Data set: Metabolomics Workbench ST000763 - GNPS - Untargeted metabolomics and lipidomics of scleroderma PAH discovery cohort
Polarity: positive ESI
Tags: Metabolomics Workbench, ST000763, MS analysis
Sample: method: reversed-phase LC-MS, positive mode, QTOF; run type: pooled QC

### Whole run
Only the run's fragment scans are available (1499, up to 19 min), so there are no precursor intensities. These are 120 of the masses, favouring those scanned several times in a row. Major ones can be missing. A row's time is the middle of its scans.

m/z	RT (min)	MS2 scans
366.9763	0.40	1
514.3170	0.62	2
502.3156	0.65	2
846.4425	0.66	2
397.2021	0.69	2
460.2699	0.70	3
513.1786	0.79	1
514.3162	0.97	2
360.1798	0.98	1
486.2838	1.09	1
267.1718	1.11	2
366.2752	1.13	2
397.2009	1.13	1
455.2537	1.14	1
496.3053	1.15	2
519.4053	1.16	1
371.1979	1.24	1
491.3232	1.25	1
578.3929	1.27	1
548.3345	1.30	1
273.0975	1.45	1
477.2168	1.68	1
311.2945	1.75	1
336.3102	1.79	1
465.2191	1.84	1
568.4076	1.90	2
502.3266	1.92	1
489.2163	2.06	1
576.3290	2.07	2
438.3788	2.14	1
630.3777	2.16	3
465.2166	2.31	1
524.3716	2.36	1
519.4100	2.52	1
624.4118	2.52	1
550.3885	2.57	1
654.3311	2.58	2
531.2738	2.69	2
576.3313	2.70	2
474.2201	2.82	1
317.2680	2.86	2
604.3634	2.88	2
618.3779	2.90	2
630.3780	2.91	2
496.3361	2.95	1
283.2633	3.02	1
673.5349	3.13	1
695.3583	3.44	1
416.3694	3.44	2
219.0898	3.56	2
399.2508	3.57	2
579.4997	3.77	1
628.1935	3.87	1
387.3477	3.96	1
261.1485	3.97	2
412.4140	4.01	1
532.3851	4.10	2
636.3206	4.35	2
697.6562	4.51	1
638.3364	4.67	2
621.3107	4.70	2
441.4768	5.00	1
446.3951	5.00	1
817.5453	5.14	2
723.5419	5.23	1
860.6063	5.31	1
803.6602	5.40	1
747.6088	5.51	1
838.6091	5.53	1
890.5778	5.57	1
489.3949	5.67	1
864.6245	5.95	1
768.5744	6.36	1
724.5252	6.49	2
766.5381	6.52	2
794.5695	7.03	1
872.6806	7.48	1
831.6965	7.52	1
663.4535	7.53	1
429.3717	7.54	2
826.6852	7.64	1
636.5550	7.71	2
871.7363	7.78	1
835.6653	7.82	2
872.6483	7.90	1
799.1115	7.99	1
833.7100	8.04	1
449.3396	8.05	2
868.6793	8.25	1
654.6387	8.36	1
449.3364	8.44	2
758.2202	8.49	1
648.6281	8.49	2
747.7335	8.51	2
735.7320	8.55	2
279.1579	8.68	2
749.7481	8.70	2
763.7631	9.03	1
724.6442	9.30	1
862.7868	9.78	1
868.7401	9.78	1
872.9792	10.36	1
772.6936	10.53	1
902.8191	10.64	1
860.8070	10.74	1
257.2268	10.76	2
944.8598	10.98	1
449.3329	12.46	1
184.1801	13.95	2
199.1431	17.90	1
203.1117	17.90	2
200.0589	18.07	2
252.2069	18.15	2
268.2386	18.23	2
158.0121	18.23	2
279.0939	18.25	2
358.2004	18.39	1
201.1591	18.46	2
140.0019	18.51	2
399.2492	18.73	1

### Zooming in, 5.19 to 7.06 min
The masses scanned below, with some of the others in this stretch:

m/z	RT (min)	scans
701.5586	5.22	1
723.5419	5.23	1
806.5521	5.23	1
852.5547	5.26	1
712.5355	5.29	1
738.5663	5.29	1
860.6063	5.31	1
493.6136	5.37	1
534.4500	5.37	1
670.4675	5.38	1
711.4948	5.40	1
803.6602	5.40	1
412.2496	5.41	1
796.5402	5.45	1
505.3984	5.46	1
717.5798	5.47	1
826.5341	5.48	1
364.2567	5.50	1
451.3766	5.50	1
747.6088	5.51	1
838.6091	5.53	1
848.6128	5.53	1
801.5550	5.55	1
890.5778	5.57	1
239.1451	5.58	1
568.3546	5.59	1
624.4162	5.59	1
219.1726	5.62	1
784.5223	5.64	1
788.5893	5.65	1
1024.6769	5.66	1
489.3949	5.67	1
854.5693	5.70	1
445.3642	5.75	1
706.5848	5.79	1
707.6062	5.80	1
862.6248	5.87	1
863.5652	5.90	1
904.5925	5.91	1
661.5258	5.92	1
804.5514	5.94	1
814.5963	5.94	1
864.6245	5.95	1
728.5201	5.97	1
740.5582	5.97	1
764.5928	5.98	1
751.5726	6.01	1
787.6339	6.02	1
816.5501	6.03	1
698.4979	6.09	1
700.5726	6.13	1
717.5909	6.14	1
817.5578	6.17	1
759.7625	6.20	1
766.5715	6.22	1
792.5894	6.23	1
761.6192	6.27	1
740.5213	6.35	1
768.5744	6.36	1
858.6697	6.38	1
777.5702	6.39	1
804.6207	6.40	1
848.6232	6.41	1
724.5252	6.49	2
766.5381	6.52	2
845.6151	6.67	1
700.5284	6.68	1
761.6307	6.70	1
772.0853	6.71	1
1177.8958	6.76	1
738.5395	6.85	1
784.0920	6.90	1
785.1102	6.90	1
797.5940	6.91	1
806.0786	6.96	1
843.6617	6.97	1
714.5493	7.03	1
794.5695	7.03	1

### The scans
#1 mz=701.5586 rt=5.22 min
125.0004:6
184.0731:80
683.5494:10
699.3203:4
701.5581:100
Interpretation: Fragments are those of a sphingomyelin. Mass fits SM 34:2;O2, C39H77N2O6P, as [M+H]+. Only the total of carbons and double bonds is known.
Peak formulas, by exact mass:
- m/z 125.0004 C2H6O4P+
- m/z 184.0731 C5H15NO4P+
- m/z 683.5494 C39H76N2O5P+ loss of H2O
- m/z 701.5581 C39H78N2O6P+ (precursor)

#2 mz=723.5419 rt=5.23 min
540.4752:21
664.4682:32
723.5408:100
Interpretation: Elutes with scan 1, and the two masses fit one molecule, C39H77N2O6P, as [M+H]+ there and [M+Na]+ here. A weak lead: SM 34:2;O2, C39H77N2O6P, [M+Na]+. (p = 0.55).
Peak formulas, by exact mass:
- m/z 664.4682 C36H68NNaO6P+ loss of C3H9N
- m/z 723.5408 C39H77N2NaO6P+ (precursor)

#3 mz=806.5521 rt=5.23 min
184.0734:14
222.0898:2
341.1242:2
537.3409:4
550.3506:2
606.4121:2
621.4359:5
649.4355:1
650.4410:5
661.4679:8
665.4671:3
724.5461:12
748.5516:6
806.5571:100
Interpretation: Best ion formula, uncertain: C42H81NO11P+. (p = 0.51).
Peak formulas, by exact mass:
- m/z 184.0734 C5H15NO4P+
- m/z 222.0898 C8H17NO4P+
- m/z 341.1242 C16H21O8+
- m/z 550.3506 C27H53NO8P+
- m/z 606.4121 C31H61NO8P+
- m/z 650.4410 C33H65NO9P+
- m/z 724.5461 C38H79NO9P+ loss of C4H2O2
- m/z 748.5516 C40H79NO9P+ loss of C2H2O2
- m/z 806.5571 C42H81NO11P+ (precursor)

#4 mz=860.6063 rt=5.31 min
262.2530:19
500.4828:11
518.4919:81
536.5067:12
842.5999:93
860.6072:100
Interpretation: A weak lead: Hex2Cer 34:2;O2, C46H85NO13, [M+H]+. (p = 0.82).
Peak formulas, by exact mass:
- m/z 262.2530 C18H32N+
- m/z 500.4828 C34H62NO+
- m/z 518.4919 C34H64NO2+
- m/z 536.5067 C34H66NO3+
- m/z 842.5999 C46H84NO12+ loss of H2O
- m/z 860.6072 C46H86NO13+ (precursor)

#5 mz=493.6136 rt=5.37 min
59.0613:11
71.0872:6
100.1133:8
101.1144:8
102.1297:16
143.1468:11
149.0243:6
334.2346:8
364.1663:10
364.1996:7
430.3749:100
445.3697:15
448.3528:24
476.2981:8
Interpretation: Small ions: 100.1133 C6H14N+, 59.0613 C2H7N2+. No formula scored well. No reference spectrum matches.

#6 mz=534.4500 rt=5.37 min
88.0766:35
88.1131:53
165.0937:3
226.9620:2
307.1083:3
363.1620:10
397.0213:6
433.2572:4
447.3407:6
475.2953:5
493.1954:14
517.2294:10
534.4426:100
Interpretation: Small ions: 88.1131 C5H14N+, 88.0766 C4H10NO+. Formula candidates: C33H60NO4+, score 0.19. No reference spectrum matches.

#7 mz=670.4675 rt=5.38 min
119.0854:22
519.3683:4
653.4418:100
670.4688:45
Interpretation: Likely formula C40H60O7 ([M+NH4]+, ion C40H64NO7+). (p = 0.79).
Peak formulas, by exact mass:
- m/z 119.0854 C9H11+
- m/z 519.3683 C31H51O6+
- m/z 653.4418 C40H61O7+ loss of NH3
- m/z 670.4688 C40H64NO7+ (precursor)

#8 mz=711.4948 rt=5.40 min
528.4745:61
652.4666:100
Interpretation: Best ion formula, uncertain: C42H67N2O7+. This ion alone may not settle the call. (p = 0.82).
Peak formulas, by exact mass:
- m/z 652.4666 C41H64O6+•

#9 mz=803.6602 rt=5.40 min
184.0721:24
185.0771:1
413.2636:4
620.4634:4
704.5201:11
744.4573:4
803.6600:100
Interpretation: Likely formula C45H91N2O7P ([M+H]+, ion C45H92N2O7P+). A better scan would help confirm this. (p = 0.73).
Peak formulas, by exact mass:
- m/z 620.4634 C33H67NO7P+
- m/z 803.6600 C45H92N2O7P+ (precursor)

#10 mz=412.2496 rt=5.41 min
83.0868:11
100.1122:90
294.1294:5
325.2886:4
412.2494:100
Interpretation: Small ions: 100.1122 C6H14N+. Formula candidates: C22H38NO4S+, score 0.12. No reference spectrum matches.

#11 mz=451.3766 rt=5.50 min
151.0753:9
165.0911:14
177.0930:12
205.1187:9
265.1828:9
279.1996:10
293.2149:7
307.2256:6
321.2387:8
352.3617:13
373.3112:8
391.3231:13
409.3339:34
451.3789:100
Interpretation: No formula scored well. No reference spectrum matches.

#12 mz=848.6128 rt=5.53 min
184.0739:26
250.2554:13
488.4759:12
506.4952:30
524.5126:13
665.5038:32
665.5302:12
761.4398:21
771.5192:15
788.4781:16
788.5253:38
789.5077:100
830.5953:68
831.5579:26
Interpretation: Best ion formula, uncertain: C45H86NO13+.

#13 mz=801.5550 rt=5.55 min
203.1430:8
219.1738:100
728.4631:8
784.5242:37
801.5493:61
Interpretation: Tentatively Irganox 3114, CC(C)(C)c1cc(Cn2c(=O)n(Cc3cc(C(C)(C)C)c(O)c(C(C)(C)C)c3)c(=O)n(Cc3cc(C(C)(C)C)c(O)c(C(C)(C)C)c3)c2=O)cc(C(C)(C)C)c1O (C48H69N3O6, [M+NH4]+). (p = 0.66).
Possible structures for C48H69N3O6 [M+NH4]+ (probability):
- Irganox 3114, CC(C)(C)c1cc(Cn2c(=O)n(Cc3cc(C(C)(C)C)c(O)c(C(C)(C)C)c3)c(=O)n(Cc3cc(C(C)(C)C)c(O)c(C(C)(C)C)c3)c2=O)cc(C(C)(C)C)c1O 66%
- other 34%
Peak formulas, by exact mass:
- m/z 203.1430 C14H19O+
- m/z 219.1738 C15H23O+
- m/z 728.4631 C44H62N3O6+ loss of C4H11N
- m/z 784.5242 C48H70N3O6+ loss of NH3
- m/z 801.5493 C48H73N4O6+ (precursor)

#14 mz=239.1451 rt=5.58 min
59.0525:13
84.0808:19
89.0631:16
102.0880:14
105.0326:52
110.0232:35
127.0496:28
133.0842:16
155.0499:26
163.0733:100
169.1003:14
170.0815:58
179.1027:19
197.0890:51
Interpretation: No formula scored well. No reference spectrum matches.

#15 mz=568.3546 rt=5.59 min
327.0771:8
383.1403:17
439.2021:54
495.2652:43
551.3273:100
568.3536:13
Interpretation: Likely formula C34H47O4P ([M+NH4]+, ion C34H51NO4P+). (p = 0.90).
Possible structures for C34H47O4P [M+NH4]+ (probability):
- bis(2,4-ditert-butylphenyl) phenyl phosphate, CC(C)(C)c1ccc(OP(=O)(Oc2ccccc2)Oc2ccc(C(C)(C)C)cc2C(C)(C)C)c(C(C)(C)C)c1 22%
- CC(C)(C)c1ccc(OP(=O)(Oc2ccc(C(C)(C)C)cc2)Oc2ccc(C(C)(C)C)cc2C(C)(C)C)cc1 (in silico) 12%
- other 66%
Peak formulas, by exact mass:
- m/z 327.0771 C18H16O4P+
- m/z 383.1403 C22H24O4P+
- m/z 439.2021 C26H32O4P+
- m/z 495.2652 C30H40O4P+ loss of C4H11N
- m/z 551.3273 C34H48O4P+ loss of NH3
- m/z 568.3536 C34H51NO4P+ (precursor)

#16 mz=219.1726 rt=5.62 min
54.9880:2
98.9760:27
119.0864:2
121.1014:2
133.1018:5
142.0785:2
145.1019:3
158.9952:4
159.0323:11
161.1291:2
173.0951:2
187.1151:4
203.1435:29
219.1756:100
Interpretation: Ion formula C15H23O+; adduct and structure open.

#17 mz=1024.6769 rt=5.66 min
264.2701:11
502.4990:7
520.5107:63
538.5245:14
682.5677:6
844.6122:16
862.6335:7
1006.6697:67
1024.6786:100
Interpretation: Likely formula C52H97NO18 ([M+H]+, ion C52H98NO18+). (p = 0.99).
Possible structures for C52H97NO18 [M+H]+ (probability):
- CCCCCCCCCCCCCC=CC(O)C(COC1OC(CO)C(OC2OC(CO)C(OC3OC(CO)C(O)C(O)C3O)C(O)C2O)C(O)C1O)NC(=O)CCCCCCCCCCCCCCC 27%
- iGb3Cer d18:1/16:0, CCCCCCCCCCCCCC=CC(O)C(COC1OC(CO)C(OC2OC(CO)C(O)C(OC3OC(CO)C(O)C(O)C3O)C2O)C(O)C1O)NC(=O)CCCCCCCCCCCCCCC 7%
- CCCCCCCCCCCCCC=CC(O)C(COC1OC(COC2OC(COC3OC(CO)C(O)C(O)C3O)C(O)C(O)C2O)C(O)C(O)C1O)NC(=O)CCCCCCCCCCCCCCC 4%
- other 62%
Peak formulas, by exact mass:
- m/z 264.2701 C18H34N+
- m/z 502.4990 C34H64NO+
- m/z 844.6122 C46H86NO12+
- m/z 1006.6697 C52H96NO17+ loss of H2O
- m/z 1024.6786 C52H98NO18+ (precursor)

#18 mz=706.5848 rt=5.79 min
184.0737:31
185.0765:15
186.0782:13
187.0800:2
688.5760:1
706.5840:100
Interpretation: Formula candidates: C38H81N3O6P+, score 0.49. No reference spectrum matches.

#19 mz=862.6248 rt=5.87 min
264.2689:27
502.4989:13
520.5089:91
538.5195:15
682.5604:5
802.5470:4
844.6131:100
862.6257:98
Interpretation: A weak lead: Hex2Cer 34:1;O2, C46H87NO13, [M+H]+. (p = 0.67).
Peak formulas, by exact mass:
- m/z 264.2689 C18H34N+
- m/z 502.4989 C34H64NO+
- m/z 520.5089 C34H66NO2+
- m/z 538.5195 C34H68NO3+
- m/z 682.5604 C40H76NO7+
- m/z 844.6131 C46H86NO12+ loss of H2O
- m/z 862.6257 C46H88NO13+ (precursor)

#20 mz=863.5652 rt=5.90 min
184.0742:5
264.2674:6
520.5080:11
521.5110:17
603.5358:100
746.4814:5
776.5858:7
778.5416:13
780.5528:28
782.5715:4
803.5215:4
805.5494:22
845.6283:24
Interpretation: Likely formula C45H83O13P ([M+H]+, ion C45H84O13P+). A better scan would help confirm this. (p = 0.71).
Peak formulas, by exact mass:
- m/z 521.5110 C38H65+
- m/z 603.5358 C39H71O4+

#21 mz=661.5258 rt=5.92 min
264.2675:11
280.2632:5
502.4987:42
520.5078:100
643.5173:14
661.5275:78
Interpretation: Probably PE-Cer 34:1;O2, C36H73N2O6P, as [M+H]+. (p = 0.73).
Peak formulas, by exact mass:
- m/z 264.2675 C18H34N+
- m/z 280.2632 C18H34NO+
- m/z 502.4987 C34H64NO+
- m/z 520.5078 C34H66NO2+
- m/z 643.5173 C36H72N2O5P+ loss of H2O
- m/z 661.5275 C36H74N2O6P+ (precursor)

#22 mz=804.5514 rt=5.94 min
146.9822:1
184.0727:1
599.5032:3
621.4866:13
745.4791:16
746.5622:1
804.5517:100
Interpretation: Likely formula C44H80NO8P ([M+Na]+, ion C44H80NNaO8P+). (p = 0.74).
Peak formulas, by exact mass:
- m/z 146.9822 C2H5NaO4P+
- m/z 745.4791 C41H71NaO8P+ loss of C3H9N
- m/z 804.5517 C44H80NNaO8P+ (precursor)

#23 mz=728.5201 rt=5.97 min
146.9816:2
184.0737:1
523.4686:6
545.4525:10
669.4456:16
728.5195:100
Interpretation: Likely formula C38H76NO8P ([M+Na]+, ion C38H76NNaO8P+). (p = 0.75).
Peak formulas, by exact mass:
- m/z 146.9816 C2H5NaO4P+
- m/z 523.4686 C31H64NaO4+
- m/z 669.4456 C35H67NaO8P+ loss of C3H9N
- m/z 728.5195 C38H76NNaO8P+ (precursor)

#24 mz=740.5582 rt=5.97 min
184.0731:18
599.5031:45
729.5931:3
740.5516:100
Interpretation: Formula candidates: C42H79NO7P+, score 0.60. If right, neutral C42H78NO7P, [M+H]+. If C42H79NO7P+: fragments: 599.5031 C39H67O4+, 184.0731 C5H15NO4P+. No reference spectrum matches.

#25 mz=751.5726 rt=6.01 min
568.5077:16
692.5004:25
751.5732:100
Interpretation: [M+Na]+ of SM 36:2;O2, C41H81N2O6P. (p = 0.96).
Peak formulas, by exact mass:
- m/z 692.5004 C38H72NNaO6P+ loss of C3H9N
- m/z 751.5732 C41H81N2NaO6P+ (precursor)

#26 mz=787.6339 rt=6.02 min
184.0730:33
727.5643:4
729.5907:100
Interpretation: Probably SM 39:2;O3, C44H87N2O7P, as [M+H]+. (p = 0.73).
Peak formulas, by exact mass:
- m/z 184.0730 C5H15NO4P+
- m/z 727.5643 C42H80O7P+ loss of C2H8N2
- m/z 729.5907 C41H82N2O6P+ loss of C3H6O

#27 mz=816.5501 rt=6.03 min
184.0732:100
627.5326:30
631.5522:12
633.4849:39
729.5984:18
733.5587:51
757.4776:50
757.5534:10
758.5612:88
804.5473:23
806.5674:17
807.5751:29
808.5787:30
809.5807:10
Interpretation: Best ion formula, uncertain: C45H80NNaO8P+.

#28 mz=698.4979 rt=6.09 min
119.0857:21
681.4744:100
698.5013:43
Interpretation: Best ion formula, uncertain: C42H68NO7+. (p = 0.58).
Possible structures for C42H64O7 [M+NH4]+ (probability):
- CCCCCCCCCCCCCCCCCC(=O)OCC(O)C1OC(c2ccc(C)c(C)c2)OC2COC(c3ccc(C)c(C)c3)OC21 14%
- other 86%
Peak formulas, by exact mass:
- m/z 119.0857 C9H11+
- m/z 681.4744 C42H65O7+ loss of NH3
- m/z 698.5013 C42H68NO7+ (precursor)

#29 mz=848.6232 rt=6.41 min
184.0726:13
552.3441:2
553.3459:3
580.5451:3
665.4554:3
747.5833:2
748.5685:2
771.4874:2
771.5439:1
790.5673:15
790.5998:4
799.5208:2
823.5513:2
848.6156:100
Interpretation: Best ion formula, uncertain: C49H87NO8P+. A better scan would help confirm this.

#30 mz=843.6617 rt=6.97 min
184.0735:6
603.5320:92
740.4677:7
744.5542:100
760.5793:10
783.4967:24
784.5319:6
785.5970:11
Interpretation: A weak lead: PC 40:2, C48H92NO8P, [M+H]+. The selected precursor is its M+1 isotope peak. (p = 0.62)

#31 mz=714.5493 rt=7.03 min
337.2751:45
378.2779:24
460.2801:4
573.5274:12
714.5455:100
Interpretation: Neutral losses: C2H8NO4P to 573.5274. No formula scored well. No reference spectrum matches.

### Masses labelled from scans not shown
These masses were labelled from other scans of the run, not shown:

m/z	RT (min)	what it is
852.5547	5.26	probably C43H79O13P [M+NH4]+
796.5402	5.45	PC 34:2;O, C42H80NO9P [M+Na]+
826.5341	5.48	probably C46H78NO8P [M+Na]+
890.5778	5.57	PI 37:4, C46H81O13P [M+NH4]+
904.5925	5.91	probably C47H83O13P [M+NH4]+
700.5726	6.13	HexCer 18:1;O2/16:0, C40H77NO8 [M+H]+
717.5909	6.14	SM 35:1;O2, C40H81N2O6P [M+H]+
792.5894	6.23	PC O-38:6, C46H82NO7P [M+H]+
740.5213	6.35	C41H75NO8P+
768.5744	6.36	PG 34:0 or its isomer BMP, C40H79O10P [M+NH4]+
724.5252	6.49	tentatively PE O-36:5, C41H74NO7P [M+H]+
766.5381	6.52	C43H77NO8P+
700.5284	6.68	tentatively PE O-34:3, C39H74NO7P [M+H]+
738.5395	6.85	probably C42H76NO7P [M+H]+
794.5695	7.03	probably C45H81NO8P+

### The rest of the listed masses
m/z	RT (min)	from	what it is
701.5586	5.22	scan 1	SM 34:2;O2, C39H77N2O6P [M+H]+
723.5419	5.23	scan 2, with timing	probably [M+Na]+ of the molecule that gives 701.5586 (SM 34:2;O2)
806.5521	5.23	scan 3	tentatively C42H81NO11P+
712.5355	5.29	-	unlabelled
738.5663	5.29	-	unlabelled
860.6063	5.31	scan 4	tentatively Hex2Cer 34:2;O2, C46H85NO13 [M+H]+
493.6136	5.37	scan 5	unlabelled
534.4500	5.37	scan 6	unlabelled
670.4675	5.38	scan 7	probably C40H60O7 [M+NH4]+
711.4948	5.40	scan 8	tentatively C42H67N2O7+
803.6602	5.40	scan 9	probably C45H91N2O7P [M+H]+
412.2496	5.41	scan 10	unlabelled
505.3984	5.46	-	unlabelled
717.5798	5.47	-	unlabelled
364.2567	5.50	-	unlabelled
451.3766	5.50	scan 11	unlabelled
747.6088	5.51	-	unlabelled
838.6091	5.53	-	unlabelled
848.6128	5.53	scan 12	tentatively C45H86NO13+
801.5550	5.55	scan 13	tentatively Irganox 3114, C48H69N3O6 [M+NH4]+, usually a lab contaminant
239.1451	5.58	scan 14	unlabelled
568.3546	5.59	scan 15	probably C34H47O4P [M+NH4]+
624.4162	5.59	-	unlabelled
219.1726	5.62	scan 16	probably C15H23O+
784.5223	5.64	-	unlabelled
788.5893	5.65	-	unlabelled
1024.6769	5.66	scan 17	probably C52H97NO18 [M+H]+
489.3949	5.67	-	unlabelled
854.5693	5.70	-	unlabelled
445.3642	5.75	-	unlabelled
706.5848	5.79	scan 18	unlabelled
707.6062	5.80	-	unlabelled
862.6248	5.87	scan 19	tentatively Hex2Cer 34:1;O2, C46H87NO13 [M+H]+
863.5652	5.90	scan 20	probably C45H83O13P [M+H]+
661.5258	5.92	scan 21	likely PE-Cer 34:1;O2, C36H73N2O6P [M+H]+
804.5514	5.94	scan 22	probably C44H80NO8P [M+Na]+
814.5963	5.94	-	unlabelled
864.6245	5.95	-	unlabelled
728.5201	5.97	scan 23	probably C38H76NO8P [M+Na]+
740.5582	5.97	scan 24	unlabelled
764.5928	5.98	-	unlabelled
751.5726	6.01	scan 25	SM 36:2;O2, C41H81N2O6P [M+Na]+
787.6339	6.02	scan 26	likely SM 39:2;O3, C44H87N2O7P [M+H]+
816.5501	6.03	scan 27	tentatively C45H80NNaO8P+
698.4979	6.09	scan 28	tentatively C42H68NO7+
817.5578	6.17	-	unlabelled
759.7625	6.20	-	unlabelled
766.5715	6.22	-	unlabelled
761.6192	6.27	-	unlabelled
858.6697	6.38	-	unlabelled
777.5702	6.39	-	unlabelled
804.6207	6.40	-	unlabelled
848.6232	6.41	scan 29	tentatively C49H87NO8P+
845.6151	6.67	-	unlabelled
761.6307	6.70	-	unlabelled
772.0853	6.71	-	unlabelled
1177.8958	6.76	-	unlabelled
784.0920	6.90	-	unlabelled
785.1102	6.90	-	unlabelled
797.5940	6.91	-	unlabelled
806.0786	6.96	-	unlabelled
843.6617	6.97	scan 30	perhaps an isotope peak of C48H93NO8P+
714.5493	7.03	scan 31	unlabelled

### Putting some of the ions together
- At 5.22 min, 2 masses probably come from one molecule, SM 34:2;O2 (C39H77N2O6P): 701.5586 [M+H]+ and 723.5419 [M+Na]+.